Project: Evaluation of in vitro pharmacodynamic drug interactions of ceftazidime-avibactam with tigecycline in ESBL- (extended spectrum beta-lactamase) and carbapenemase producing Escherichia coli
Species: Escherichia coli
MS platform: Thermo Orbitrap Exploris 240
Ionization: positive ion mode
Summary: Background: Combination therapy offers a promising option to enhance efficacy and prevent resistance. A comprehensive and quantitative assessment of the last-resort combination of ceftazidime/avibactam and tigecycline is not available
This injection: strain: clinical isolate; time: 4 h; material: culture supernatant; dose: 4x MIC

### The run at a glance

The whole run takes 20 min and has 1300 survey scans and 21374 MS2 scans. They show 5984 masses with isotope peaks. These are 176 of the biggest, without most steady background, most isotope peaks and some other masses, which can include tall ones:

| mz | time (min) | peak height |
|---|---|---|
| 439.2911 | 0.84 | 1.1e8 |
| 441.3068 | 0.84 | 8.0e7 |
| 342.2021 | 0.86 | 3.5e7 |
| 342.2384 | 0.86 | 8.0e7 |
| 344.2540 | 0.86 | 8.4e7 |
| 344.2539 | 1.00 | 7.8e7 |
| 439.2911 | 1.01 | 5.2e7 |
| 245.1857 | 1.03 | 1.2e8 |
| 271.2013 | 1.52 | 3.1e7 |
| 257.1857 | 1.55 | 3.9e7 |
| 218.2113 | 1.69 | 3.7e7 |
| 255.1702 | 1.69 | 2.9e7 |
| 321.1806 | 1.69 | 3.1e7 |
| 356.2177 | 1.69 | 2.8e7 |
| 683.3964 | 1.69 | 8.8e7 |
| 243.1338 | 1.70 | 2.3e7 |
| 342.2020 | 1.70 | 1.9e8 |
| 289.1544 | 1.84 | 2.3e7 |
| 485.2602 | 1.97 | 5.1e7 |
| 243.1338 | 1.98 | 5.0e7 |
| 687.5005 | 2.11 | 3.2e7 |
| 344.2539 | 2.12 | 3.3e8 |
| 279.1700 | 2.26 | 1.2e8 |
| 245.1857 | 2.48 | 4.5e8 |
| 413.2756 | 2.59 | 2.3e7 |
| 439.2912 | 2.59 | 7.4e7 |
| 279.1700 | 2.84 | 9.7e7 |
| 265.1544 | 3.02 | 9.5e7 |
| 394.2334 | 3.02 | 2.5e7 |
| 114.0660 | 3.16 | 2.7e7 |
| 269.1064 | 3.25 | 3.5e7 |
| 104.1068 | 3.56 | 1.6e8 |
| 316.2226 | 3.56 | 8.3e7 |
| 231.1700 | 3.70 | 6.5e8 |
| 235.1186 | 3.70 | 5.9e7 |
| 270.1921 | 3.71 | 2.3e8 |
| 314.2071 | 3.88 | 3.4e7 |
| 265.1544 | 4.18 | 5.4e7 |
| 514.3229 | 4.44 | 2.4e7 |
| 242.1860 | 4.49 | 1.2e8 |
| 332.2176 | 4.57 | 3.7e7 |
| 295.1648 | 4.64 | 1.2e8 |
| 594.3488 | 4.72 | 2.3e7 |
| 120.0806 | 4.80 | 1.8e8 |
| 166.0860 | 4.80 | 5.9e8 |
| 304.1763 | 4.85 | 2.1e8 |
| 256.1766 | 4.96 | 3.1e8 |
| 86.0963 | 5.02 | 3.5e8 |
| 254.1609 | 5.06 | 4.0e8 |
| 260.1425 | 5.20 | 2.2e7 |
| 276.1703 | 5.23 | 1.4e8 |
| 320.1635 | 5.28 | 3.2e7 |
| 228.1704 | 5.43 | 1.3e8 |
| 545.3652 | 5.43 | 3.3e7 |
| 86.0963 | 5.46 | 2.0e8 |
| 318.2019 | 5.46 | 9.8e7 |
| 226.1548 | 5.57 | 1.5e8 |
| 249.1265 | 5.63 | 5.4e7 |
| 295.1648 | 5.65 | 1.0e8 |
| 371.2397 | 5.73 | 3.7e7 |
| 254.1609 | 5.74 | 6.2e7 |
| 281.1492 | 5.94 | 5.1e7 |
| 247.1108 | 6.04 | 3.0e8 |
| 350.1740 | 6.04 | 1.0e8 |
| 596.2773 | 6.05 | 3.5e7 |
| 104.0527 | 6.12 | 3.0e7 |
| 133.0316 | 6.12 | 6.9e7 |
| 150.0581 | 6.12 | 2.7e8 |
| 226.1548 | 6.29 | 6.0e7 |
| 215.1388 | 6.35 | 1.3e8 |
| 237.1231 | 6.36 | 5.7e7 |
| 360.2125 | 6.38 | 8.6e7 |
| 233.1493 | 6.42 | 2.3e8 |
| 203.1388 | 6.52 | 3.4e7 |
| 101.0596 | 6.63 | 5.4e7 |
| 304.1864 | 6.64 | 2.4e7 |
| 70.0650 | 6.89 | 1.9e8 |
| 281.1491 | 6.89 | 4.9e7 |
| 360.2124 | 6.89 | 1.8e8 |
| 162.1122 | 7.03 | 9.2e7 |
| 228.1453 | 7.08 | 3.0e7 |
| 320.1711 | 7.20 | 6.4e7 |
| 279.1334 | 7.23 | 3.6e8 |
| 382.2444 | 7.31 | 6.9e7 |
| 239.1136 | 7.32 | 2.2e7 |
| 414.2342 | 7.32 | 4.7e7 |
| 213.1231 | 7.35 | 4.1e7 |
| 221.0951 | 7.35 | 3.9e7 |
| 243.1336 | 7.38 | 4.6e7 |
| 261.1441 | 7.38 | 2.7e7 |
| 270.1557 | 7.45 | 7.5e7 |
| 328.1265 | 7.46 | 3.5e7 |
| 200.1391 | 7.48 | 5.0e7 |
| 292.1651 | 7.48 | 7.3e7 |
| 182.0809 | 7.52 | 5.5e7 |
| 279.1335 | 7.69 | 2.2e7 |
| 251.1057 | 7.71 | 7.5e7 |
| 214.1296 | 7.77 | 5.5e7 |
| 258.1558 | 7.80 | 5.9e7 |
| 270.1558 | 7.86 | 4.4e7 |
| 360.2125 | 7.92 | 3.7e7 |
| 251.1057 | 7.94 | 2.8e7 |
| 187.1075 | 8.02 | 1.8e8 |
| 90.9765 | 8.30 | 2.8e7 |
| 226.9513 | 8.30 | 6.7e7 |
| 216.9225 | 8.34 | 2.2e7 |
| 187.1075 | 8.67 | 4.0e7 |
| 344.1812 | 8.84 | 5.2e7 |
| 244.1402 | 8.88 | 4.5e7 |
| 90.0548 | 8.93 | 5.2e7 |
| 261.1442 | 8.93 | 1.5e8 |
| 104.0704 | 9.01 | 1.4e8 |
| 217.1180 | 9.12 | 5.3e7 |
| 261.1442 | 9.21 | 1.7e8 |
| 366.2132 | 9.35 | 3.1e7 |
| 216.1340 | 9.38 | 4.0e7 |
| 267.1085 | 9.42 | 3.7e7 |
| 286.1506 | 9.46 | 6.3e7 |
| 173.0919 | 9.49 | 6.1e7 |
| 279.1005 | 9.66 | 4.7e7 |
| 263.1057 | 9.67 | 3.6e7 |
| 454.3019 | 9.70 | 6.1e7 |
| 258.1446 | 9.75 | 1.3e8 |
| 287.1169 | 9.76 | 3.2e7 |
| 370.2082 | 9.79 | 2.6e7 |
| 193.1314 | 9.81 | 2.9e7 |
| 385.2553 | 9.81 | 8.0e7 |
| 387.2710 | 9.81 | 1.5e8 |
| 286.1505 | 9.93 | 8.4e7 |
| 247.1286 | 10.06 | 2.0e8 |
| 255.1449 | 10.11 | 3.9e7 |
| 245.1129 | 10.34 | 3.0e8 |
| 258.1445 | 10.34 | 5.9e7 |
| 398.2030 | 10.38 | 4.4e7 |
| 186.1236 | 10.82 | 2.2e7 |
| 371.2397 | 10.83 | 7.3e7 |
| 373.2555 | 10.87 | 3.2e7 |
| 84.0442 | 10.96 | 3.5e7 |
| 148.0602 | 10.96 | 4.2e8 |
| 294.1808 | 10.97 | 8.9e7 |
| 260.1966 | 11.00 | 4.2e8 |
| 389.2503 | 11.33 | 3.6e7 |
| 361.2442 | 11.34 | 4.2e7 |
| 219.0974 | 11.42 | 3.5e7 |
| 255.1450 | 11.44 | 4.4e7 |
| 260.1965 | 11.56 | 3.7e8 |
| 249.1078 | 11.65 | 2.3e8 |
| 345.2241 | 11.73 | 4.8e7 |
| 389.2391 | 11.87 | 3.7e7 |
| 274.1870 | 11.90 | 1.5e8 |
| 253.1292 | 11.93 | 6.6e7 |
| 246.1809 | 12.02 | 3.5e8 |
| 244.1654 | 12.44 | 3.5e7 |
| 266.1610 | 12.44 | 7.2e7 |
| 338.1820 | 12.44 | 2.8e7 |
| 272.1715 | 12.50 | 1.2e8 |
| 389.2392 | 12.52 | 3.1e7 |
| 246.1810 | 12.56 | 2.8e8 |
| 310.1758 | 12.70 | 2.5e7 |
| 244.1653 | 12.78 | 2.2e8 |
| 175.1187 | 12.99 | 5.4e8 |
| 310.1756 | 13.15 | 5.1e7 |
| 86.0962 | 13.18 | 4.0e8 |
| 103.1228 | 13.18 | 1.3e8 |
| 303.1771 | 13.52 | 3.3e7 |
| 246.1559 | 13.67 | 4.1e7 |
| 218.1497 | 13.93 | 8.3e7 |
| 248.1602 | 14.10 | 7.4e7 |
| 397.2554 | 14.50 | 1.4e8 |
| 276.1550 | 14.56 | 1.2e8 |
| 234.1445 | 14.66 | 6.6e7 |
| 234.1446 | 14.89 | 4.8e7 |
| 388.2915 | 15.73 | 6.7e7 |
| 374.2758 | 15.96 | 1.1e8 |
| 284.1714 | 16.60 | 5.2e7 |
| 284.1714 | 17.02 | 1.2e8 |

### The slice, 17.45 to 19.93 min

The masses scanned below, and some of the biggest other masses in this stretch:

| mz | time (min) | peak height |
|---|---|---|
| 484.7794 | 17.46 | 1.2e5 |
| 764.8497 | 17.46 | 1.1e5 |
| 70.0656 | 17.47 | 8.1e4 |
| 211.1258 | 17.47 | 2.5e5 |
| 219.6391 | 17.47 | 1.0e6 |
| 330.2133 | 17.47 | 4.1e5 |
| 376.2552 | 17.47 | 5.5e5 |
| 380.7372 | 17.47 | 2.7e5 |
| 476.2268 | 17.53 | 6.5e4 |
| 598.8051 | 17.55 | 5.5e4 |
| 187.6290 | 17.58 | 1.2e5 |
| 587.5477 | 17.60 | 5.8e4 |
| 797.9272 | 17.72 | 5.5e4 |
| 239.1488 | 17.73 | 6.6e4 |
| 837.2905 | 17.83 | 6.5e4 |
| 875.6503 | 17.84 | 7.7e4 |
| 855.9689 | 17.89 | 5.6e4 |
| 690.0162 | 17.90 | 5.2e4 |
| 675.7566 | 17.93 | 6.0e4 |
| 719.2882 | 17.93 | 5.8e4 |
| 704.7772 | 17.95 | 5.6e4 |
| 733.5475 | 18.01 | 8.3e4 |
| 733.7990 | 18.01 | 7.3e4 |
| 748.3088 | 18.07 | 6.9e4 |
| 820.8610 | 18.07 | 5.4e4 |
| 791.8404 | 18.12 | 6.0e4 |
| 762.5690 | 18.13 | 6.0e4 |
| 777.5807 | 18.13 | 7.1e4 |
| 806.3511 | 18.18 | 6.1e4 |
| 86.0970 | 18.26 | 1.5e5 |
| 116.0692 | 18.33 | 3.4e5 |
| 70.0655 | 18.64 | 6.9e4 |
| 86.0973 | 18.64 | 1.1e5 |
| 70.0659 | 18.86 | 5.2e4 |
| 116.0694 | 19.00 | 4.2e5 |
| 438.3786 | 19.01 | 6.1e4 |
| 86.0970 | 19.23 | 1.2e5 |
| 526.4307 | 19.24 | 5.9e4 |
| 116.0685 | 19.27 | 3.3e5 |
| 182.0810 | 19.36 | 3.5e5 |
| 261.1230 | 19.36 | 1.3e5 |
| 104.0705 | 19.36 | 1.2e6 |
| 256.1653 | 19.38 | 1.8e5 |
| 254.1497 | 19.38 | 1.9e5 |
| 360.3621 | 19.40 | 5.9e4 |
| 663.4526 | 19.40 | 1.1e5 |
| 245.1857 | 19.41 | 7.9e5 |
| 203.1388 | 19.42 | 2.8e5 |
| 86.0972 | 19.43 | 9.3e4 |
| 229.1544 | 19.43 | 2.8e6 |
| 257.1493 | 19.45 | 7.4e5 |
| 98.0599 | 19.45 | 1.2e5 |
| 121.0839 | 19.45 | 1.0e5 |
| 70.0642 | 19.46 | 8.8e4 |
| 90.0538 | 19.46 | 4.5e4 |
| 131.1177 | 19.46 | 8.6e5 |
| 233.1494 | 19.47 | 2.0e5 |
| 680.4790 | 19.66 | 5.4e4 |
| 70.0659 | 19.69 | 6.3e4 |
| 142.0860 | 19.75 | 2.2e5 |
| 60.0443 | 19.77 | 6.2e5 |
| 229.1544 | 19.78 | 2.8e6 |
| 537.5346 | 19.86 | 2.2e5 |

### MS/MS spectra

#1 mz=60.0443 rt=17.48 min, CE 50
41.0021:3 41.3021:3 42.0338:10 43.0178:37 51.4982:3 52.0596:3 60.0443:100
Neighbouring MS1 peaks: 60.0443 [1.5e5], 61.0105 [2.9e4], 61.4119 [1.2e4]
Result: Ion C2H6NO+, likely [M+H]+ of C2H5NO; structure open.
Ranked candidates for C2H5NO [M+H]+:
- Acetamide, CC(N)=O, p=0.37
- not listed, p=0.63
Fragment ions:
- 42.0338 C2H4N+ (loss of H2O)
- 43.0178 C2H3O+ (loss of NH3)
- 60.0443 C2H6NO+ (precursor)

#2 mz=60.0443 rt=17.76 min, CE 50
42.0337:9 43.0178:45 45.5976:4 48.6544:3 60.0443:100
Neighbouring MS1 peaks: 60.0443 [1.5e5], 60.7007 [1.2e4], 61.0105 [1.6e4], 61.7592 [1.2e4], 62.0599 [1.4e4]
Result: Likely Acetamide, CC(N)=O (C2H5NO, [M+H]+).
Ranked candidates for C2H5NO [M+H]+:
- Acetamide, CC(N)=O, p=0.81
- not listed, p=0.19
Fragment ions:
- 42.0337 C2H4N+ (loss of H2O)
- 43.0178 C2H3O+ (loss of NH3)
- 60.0443 C2H6NO+ (precursor)

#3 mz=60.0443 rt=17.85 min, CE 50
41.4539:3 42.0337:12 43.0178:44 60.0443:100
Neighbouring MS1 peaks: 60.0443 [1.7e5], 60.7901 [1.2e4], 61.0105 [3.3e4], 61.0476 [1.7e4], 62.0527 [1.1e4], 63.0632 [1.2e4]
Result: Likely Acetamide, CC(N)=O (C2H5NO, [M+H]+). Likely class: Carboximidic acids and derivatives.
Ranked candidates for C2H5NO [M+H]+:
- Acetamide, CC(N)=O, p=0.81
- not listed, p=0.19
Fragment ions:
- 42.0337 C2H4N+ (loss of H2O)
- 43.0178 C2H3O+ (loss of NH3)
- 60.0443 C2H6NO+ (precursor)

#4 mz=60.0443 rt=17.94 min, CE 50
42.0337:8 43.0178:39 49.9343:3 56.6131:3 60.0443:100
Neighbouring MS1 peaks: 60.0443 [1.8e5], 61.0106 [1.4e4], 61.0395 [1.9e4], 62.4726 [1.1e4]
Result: Likely Acetamide, CC(N)=O (C2H5NO, [M+H]+).
Ranked candidates for C2H5NO [M+H]+:
- Acetamide, CC(N)=O, p=0.81
- not listed, p=0.19
Fragment ions:
- 42.0337 C2H4N+ (loss of H2O)
- 43.0178 C2H3O+ (loss of NH3)
- 60.0443 C2H6NO+ (precursor)

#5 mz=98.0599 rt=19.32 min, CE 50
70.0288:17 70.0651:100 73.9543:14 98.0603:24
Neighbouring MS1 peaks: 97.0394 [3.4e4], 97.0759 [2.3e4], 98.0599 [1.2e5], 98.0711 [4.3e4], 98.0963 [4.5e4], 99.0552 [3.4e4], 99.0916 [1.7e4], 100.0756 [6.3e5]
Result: Composition C5H8NO+; not identified further.
Ranked candidates:
- 1-prop-2-enylaziridin-2-one, C=CCN1CC1=O as [M+H]+, p=0.10
- Proline, O=C(O)C1CCCN1 as [M+H-H2O]+, p=0.04
- not listed, p=0.86
Fragment ions:
- 70.0288 C3H4NO+ (loss of C2H4)
- 70.0651 C4H8N+ (loss of CO)
- 98.0603 C5H8NO+ (precursor)

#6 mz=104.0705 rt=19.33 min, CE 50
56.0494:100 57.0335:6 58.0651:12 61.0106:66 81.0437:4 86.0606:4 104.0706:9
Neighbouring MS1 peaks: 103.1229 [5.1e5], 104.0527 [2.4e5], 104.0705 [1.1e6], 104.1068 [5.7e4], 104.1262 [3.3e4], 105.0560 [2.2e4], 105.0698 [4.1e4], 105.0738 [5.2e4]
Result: Ion C4H10NO2+, likely [M+H]+ of C4H9NO2; structure open.
Ranked candidates for C4H9NO2 [M+H]+:
- (3-aminooxetan-3-yl)methanol, NC1(CO)COC1, p=0.11
- not listed, p=0.89
Fragment ions:
- 56.0494 C3H6N+ (loss of CH4O2)
- 57.0335 C3H5O+ (loss of CH5NO)
- 58.0651 C3H8N+ (loss of CH2O2)
- 86.0606 C4H8NO+ (loss of H2O)
- 104.0706 C4H10NO2+ (precursor)

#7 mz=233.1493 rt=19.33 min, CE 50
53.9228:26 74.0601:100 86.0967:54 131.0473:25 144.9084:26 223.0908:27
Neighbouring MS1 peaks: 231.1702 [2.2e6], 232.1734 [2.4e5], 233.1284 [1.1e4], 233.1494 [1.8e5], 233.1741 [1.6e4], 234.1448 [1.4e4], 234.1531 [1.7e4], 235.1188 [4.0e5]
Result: Best ion formula, uncertain: C10H21N2O4+. Likely class: Carboxylic acids and derivatives.
Fragment ions:
- 74.0601 C3H8NO+
- 86.0967 C5H12N+

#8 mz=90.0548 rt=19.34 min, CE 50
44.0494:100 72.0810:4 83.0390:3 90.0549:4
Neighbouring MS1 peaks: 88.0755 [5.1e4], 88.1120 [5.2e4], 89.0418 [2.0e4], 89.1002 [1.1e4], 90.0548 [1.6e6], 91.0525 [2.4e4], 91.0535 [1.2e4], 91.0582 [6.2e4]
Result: Ion C3H8NO2+, likely [M+H]+ of C3H7NO2; structure open.
Ranked candidates for C3H7NO2 [M+H]+:
- Alanine, CC(N)C(=O)O, p=0.34
- Sarcosine, CNCC(=O)O, p=0.04
- beta-Alanine, NCCC(=O)O, p=0.03
- not listed, p=0.59
Fragment ions:
- 44.0494 C2H6N+ (loss of CH2O2)
- 90.0549 C3H8NO2+ (precursor)

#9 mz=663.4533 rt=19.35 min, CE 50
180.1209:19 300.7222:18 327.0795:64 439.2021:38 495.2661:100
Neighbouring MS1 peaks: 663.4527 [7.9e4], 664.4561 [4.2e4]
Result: Best ion formula, uncertain: C42H64O4P+. Likely class: Organic phosphoric acids and derivatives.
Ranked candidates for C42H63O4P [M+H]+:
- Tris(2,4-di-tert-butylphenyl)phosphate, CC(C)(C)c1ccc(OP(=O)(Oc2ccc(C(C)(C)C)cc2C(C)(C)C)Oc2ccc(C(C)(C)C)cc2C(C)(C)C)c(C(C)(C)C)c1, p=0.29
- tris[4-(2-methylheptan-2-yl)phenyl] phosphate, CCCCCC(C)(C)c1ccc(OP(=O)(Oc2ccc(C(C)(C)CCCCC)cc2)Oc2ccc(C(C)(C)CCCCC)cc2)cc1, p=0.06
- not listed, p=0.65
Fragment ions:
- 439.2021 C26H32O4P+
- 495.2661 C30H40O4P+

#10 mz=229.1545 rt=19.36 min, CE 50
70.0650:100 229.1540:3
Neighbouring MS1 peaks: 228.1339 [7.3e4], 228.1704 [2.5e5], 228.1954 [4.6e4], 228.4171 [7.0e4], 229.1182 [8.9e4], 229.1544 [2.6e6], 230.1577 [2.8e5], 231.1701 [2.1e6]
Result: Ion C11H21N2O3+, likely [M+H]+ of C11H20N2O3; structure open.
Ranked candidates for C11H20N2O3 [M+H]+:
- Pro-ile, CCC(C)C(NC(=O)C1CCCN1)C(=O)O, p=0.14
- not listed, p=0.86
Fragment ions:
- 70.0650 C4H8N+
- 229.1540 C11H21N2O3+ (precursor)

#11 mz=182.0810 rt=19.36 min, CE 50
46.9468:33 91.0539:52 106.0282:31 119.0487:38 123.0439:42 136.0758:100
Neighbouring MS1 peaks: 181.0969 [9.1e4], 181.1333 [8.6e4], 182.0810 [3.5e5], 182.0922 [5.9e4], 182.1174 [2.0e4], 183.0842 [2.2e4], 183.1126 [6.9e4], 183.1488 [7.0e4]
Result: Likely Tyrosine, NC(Cc1ccc(O)cc1)C(=O)O (C9H11NO3, [M+H]+). Likely class: Carboxylic acids and derivatives.
Ranked candidates for C9H11NO3 [M+H]+:
- Tyrosine, NC(Cc1ccc(O)cc1)C(=O)O, p=0.89
- not listed, p=0.11
Fragment ions:
- 91.0539 C7H7+ benzyl/tropylium
- 106.0282 C6H4NO+ (loss of C3H8O2)
- 119.0487 C8H7O+ (loss of CH5NO2)
- 123.0439 C7H7O2+ (loss of C2H5NO)
- 136.0758 C8H10NO+ tyrosine immonium

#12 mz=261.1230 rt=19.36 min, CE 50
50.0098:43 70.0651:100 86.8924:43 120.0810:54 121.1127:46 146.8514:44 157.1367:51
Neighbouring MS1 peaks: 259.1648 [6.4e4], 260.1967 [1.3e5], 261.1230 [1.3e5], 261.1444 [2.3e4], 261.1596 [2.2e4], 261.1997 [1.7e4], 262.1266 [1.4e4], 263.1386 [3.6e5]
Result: Best ion formula, uncertain: C14H17N2O3+. Much of the strong signal is not assigned to this ion.

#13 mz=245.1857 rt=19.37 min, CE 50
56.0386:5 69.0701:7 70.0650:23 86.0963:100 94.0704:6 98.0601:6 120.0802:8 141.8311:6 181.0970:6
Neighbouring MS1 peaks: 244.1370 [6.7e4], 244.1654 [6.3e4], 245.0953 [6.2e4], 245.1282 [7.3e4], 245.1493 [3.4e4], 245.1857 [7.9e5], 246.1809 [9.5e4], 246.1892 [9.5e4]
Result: Tentatively H-Leu-Ile-OH, CCC(C)C(NC(=O)C(N)CC(C)C)C(=O)O or a related isomer (C12H24N2O3, [M+H]+). Likely class: Carboxylic acids and derivatives.
Fragment ions:
- 69.0701 C5H9+
- 70.0650 C4H8N+
- 86.0963 C5H12N+
- 98.0601 C5H8NO+
- 120.0802 C8H10N+

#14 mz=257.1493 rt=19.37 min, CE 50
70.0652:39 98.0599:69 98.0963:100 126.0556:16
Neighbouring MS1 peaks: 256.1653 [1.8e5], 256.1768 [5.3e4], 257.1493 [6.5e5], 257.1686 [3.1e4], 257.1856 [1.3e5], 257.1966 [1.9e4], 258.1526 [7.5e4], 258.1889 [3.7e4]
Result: Ion C12H21N2O4+, likely [M+H]+ of C12H20N2O4; structure open. Likely class: Carboxylic acids and derivatives.
Fragment ions:
- 70.0652 C4H8N+
- 98.0599 C5H8NO+
- 98.0963 C6H12N+
- 126.0556 C6H8NO2+

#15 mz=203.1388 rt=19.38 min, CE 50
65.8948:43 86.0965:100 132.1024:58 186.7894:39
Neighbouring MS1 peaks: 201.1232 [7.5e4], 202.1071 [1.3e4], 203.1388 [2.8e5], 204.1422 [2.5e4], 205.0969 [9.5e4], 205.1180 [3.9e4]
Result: Ion C9H19N2O3+, likely [M+H]+ of C9H18N2O3; structure open. Likely class: Carboxylic acids and derivatives.
Fragment ions:
- 86.0965 C5H12N+
- 132.1024 C6H14NO2+ (loss of C3H5NO)

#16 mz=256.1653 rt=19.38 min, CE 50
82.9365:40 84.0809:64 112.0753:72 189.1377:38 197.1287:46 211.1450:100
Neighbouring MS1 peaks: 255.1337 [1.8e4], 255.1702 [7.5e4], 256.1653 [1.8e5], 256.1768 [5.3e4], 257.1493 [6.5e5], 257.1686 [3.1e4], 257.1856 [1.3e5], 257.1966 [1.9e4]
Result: Best ion formula, uncertain: C12H22N3O3+.
Fragment ions:
- 84.0809 C5H10N+
- 112.0753 C6H10NO+
- 197.1287 C10H17N2O2+ (loss of C2H5NO)

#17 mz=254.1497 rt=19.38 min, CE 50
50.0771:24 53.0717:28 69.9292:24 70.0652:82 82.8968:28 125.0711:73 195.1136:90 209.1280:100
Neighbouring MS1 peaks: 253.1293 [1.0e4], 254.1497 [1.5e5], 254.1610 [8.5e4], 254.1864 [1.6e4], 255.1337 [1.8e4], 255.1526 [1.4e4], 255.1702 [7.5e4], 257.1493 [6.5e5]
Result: Best ion formula, uncertain: C12H20N3O3+.
Fragment ions:
- 70.0652 C4H8N+
- 125.0711 C6H9N2O+
- 195.1136 C10H15N2O2+ (loss of C2H5NO)
- 209.1280 C11H17N2O2+ (loss of CH3NO)

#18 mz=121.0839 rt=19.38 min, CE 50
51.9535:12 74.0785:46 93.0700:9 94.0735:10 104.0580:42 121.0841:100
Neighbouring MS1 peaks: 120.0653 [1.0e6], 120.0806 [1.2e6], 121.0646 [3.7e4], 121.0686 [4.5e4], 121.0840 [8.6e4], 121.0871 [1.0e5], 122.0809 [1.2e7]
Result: Composition C8H10N+; not identified further. What was isolated is the M+1 isotope of that ion. The spectrum may be mixed.

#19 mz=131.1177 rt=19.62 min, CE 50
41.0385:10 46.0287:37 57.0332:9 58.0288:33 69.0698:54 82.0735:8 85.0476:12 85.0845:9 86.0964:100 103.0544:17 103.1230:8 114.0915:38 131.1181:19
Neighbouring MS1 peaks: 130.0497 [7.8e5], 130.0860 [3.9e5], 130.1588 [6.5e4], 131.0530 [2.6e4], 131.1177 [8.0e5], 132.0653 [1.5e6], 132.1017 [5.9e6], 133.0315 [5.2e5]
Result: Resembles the [M+H]+ spectrum of C3:0 Cadaverine (CCC(=O)NCCCCCN, m/z 159.1492); the precursor differs by -C2H4. Ion C6H15N2O+, neutral C6H14N2O. The link is tentative.
Fragment ions:
- 41.0385 C3H5+ (loss of C3H10N2O)
- 46.0287 CH4NO+ (loss of C5H11N)
- 57.0332 C3H5O+ (loss of C3H10N2)
- 58.0288 C2H4NO+ (loss of C4H11N)
- 69.0698 C5H9+ (loss of CH6N2O)
- 86.0964 C5H12N+ (loss of CH3NO)
- 103.1230 C5H15N2+ (loss of CO)
- 114.0915 C6H12NO+ (loss of NH3)
- 131.1181 C6H15N2O+ (precursor)

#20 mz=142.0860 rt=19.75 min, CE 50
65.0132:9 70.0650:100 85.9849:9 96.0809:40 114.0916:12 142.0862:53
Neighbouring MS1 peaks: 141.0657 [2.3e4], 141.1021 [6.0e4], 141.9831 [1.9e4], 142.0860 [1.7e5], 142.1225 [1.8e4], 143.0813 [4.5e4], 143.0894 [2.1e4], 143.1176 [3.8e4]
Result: Composition C7H12NO2+; not identified further.
Ranked candidates for C7H11NO2 [M+H]+:
- CC1OC(=O)C2CCCN12, p=0.18
- not listed, p=0.82
Fragment ions:
- 70.0650 C4H8N+ (loss of C3H4O2)
- 96.0809 C6H10N+ (loss of CH2O2)
- 114.0916 C6H12NO+ (loss of CO)
- 142.0862 C7H12NO2+ (precursor)

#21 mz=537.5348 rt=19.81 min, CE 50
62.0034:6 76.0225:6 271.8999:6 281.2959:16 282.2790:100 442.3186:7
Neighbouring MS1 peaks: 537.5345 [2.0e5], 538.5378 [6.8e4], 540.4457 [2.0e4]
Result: Composition C34H69N2O2+; not identified further.
Ranked candidates for C34H68N2O2 [M+H]+:
- N-[2-(hexadecanoylamino)ethyl]hexadecanamide, CCCCCCCCCCCCCCCC(=O)NCCNC(=O)CCCCCCCCCCCCCCC, p=0.46
- 2-hexyl-N-[2-(2-hexyldecanoylamino)ethyl]decanamide, CCCCCCCCC(CCCCCC)C(=O)NCCNC(=O)C(CCCCCC)CCCCCCCC, p=0.06
- not listed, p=0.48
Fragment ions:
- 62.0034 C4N+
- 282.2790 C18H36NO+

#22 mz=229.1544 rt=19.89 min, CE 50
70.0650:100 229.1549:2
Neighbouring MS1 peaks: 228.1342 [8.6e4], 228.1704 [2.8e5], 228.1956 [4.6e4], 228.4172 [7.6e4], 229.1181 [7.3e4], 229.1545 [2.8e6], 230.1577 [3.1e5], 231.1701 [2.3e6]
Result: Composition C11H21N2O3+; not identified further.
Ranked candidates for C11H20N2O3 [M+H]+:
- Pro-ile, CCC(C)C(NC(=O)C1CCCN1)C(=O)O, p=0.14
- not listed, p=0.86
Fragment ions:
- 70.0650 C4H8N+
- 229.1549 C11H21N2O3+ (precursor)

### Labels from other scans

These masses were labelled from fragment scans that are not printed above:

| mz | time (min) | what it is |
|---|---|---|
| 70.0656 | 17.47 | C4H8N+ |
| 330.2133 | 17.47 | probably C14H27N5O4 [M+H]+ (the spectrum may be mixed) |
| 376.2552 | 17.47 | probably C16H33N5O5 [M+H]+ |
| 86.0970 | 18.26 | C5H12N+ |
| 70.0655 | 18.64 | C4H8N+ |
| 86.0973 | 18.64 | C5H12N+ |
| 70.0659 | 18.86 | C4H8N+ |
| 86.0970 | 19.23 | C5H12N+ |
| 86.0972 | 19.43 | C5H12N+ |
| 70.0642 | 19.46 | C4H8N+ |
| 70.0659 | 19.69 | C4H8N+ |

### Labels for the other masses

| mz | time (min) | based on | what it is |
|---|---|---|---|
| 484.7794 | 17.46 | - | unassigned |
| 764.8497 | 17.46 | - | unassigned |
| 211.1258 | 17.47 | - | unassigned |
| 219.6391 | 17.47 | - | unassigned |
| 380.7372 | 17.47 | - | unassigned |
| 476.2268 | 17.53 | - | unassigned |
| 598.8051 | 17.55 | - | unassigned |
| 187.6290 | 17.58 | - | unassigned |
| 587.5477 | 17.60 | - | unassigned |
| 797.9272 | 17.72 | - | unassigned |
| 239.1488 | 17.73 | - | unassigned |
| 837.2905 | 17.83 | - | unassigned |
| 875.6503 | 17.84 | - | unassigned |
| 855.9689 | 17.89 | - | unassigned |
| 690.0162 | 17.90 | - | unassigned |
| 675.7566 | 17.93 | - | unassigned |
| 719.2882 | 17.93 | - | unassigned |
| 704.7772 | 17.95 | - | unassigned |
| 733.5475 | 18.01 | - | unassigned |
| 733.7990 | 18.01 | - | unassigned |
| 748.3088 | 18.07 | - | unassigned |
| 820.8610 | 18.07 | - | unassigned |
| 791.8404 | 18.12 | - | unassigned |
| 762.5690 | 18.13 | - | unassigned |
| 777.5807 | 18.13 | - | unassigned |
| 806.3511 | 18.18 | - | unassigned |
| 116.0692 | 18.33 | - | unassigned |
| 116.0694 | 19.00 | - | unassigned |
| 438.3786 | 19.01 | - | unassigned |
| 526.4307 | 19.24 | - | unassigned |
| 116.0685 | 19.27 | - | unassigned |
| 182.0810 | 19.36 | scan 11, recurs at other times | likely Tyrosine, C9H11NO3 [M+H]+ (perhaps background, or a peak's tail) |
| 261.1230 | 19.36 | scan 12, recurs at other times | tentatively C14H17N2O3+ (the spectrum may be mixed) (perhaps background, or a peak's tail) |
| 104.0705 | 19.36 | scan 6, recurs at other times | probably C4H9NO2 [M+H]+ (perhaps background, or a peak's tail) |
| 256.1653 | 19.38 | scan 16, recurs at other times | tentatively C12H22N3O3+ (perhaps background, or a peak's tail) |
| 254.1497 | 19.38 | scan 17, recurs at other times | tentatively C12H20N3O3+ (perhaps background, or a peak's tail) |
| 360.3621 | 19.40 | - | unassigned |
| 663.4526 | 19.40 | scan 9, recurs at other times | tentatively C42H64O4P+ (perhaps background, or a peak's tail) |
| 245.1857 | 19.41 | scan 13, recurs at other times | tentatively H-Leu-Ile-OH or an isomer, C12H24N2O3 [M+H]+ (perhaps background, or a peak's tail) |
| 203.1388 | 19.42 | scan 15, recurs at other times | probably C9H18N2O3 [M+H]+ (perhaps background, or a peak's tail) |
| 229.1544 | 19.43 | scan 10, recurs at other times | probably C11H20N2O3 [M+H]+ (perhaps background, or a peak's tail) |
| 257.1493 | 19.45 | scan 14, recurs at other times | probably C12H20N2O4 [M+H]+ (perhaps background, or a peak's tail) |
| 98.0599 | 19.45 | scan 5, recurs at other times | C5H8NO+ (perhaps background, or a peak's tail) |
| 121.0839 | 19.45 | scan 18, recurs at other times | perhaps an isotope peak of C8H10N+ (perhaps background, or a peak's tail) |
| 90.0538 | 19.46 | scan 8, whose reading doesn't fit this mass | unassigned |
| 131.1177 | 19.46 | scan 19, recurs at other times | probably C6H14N2O [M+H]+ (perhaps background, or a peak's tail) |
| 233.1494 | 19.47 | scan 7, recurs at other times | tentatively C10H21N2O4+ (perhaps background, or a peak's tail) |
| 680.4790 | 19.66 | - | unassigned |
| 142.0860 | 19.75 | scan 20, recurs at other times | C7H12NO2+ (perhaps background, or a peak's tail) |
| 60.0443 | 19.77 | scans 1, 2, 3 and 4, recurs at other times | likely Acetamide, C2H5NO [M+H]+ (perhaps background, or a peak's tail) |
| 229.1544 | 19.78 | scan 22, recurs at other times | C11H21N2O3+ (perhaps background, or a peak's tail) |
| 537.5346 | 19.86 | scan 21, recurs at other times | C34H69N2O2+ (perhaps background, or a peak's tail) |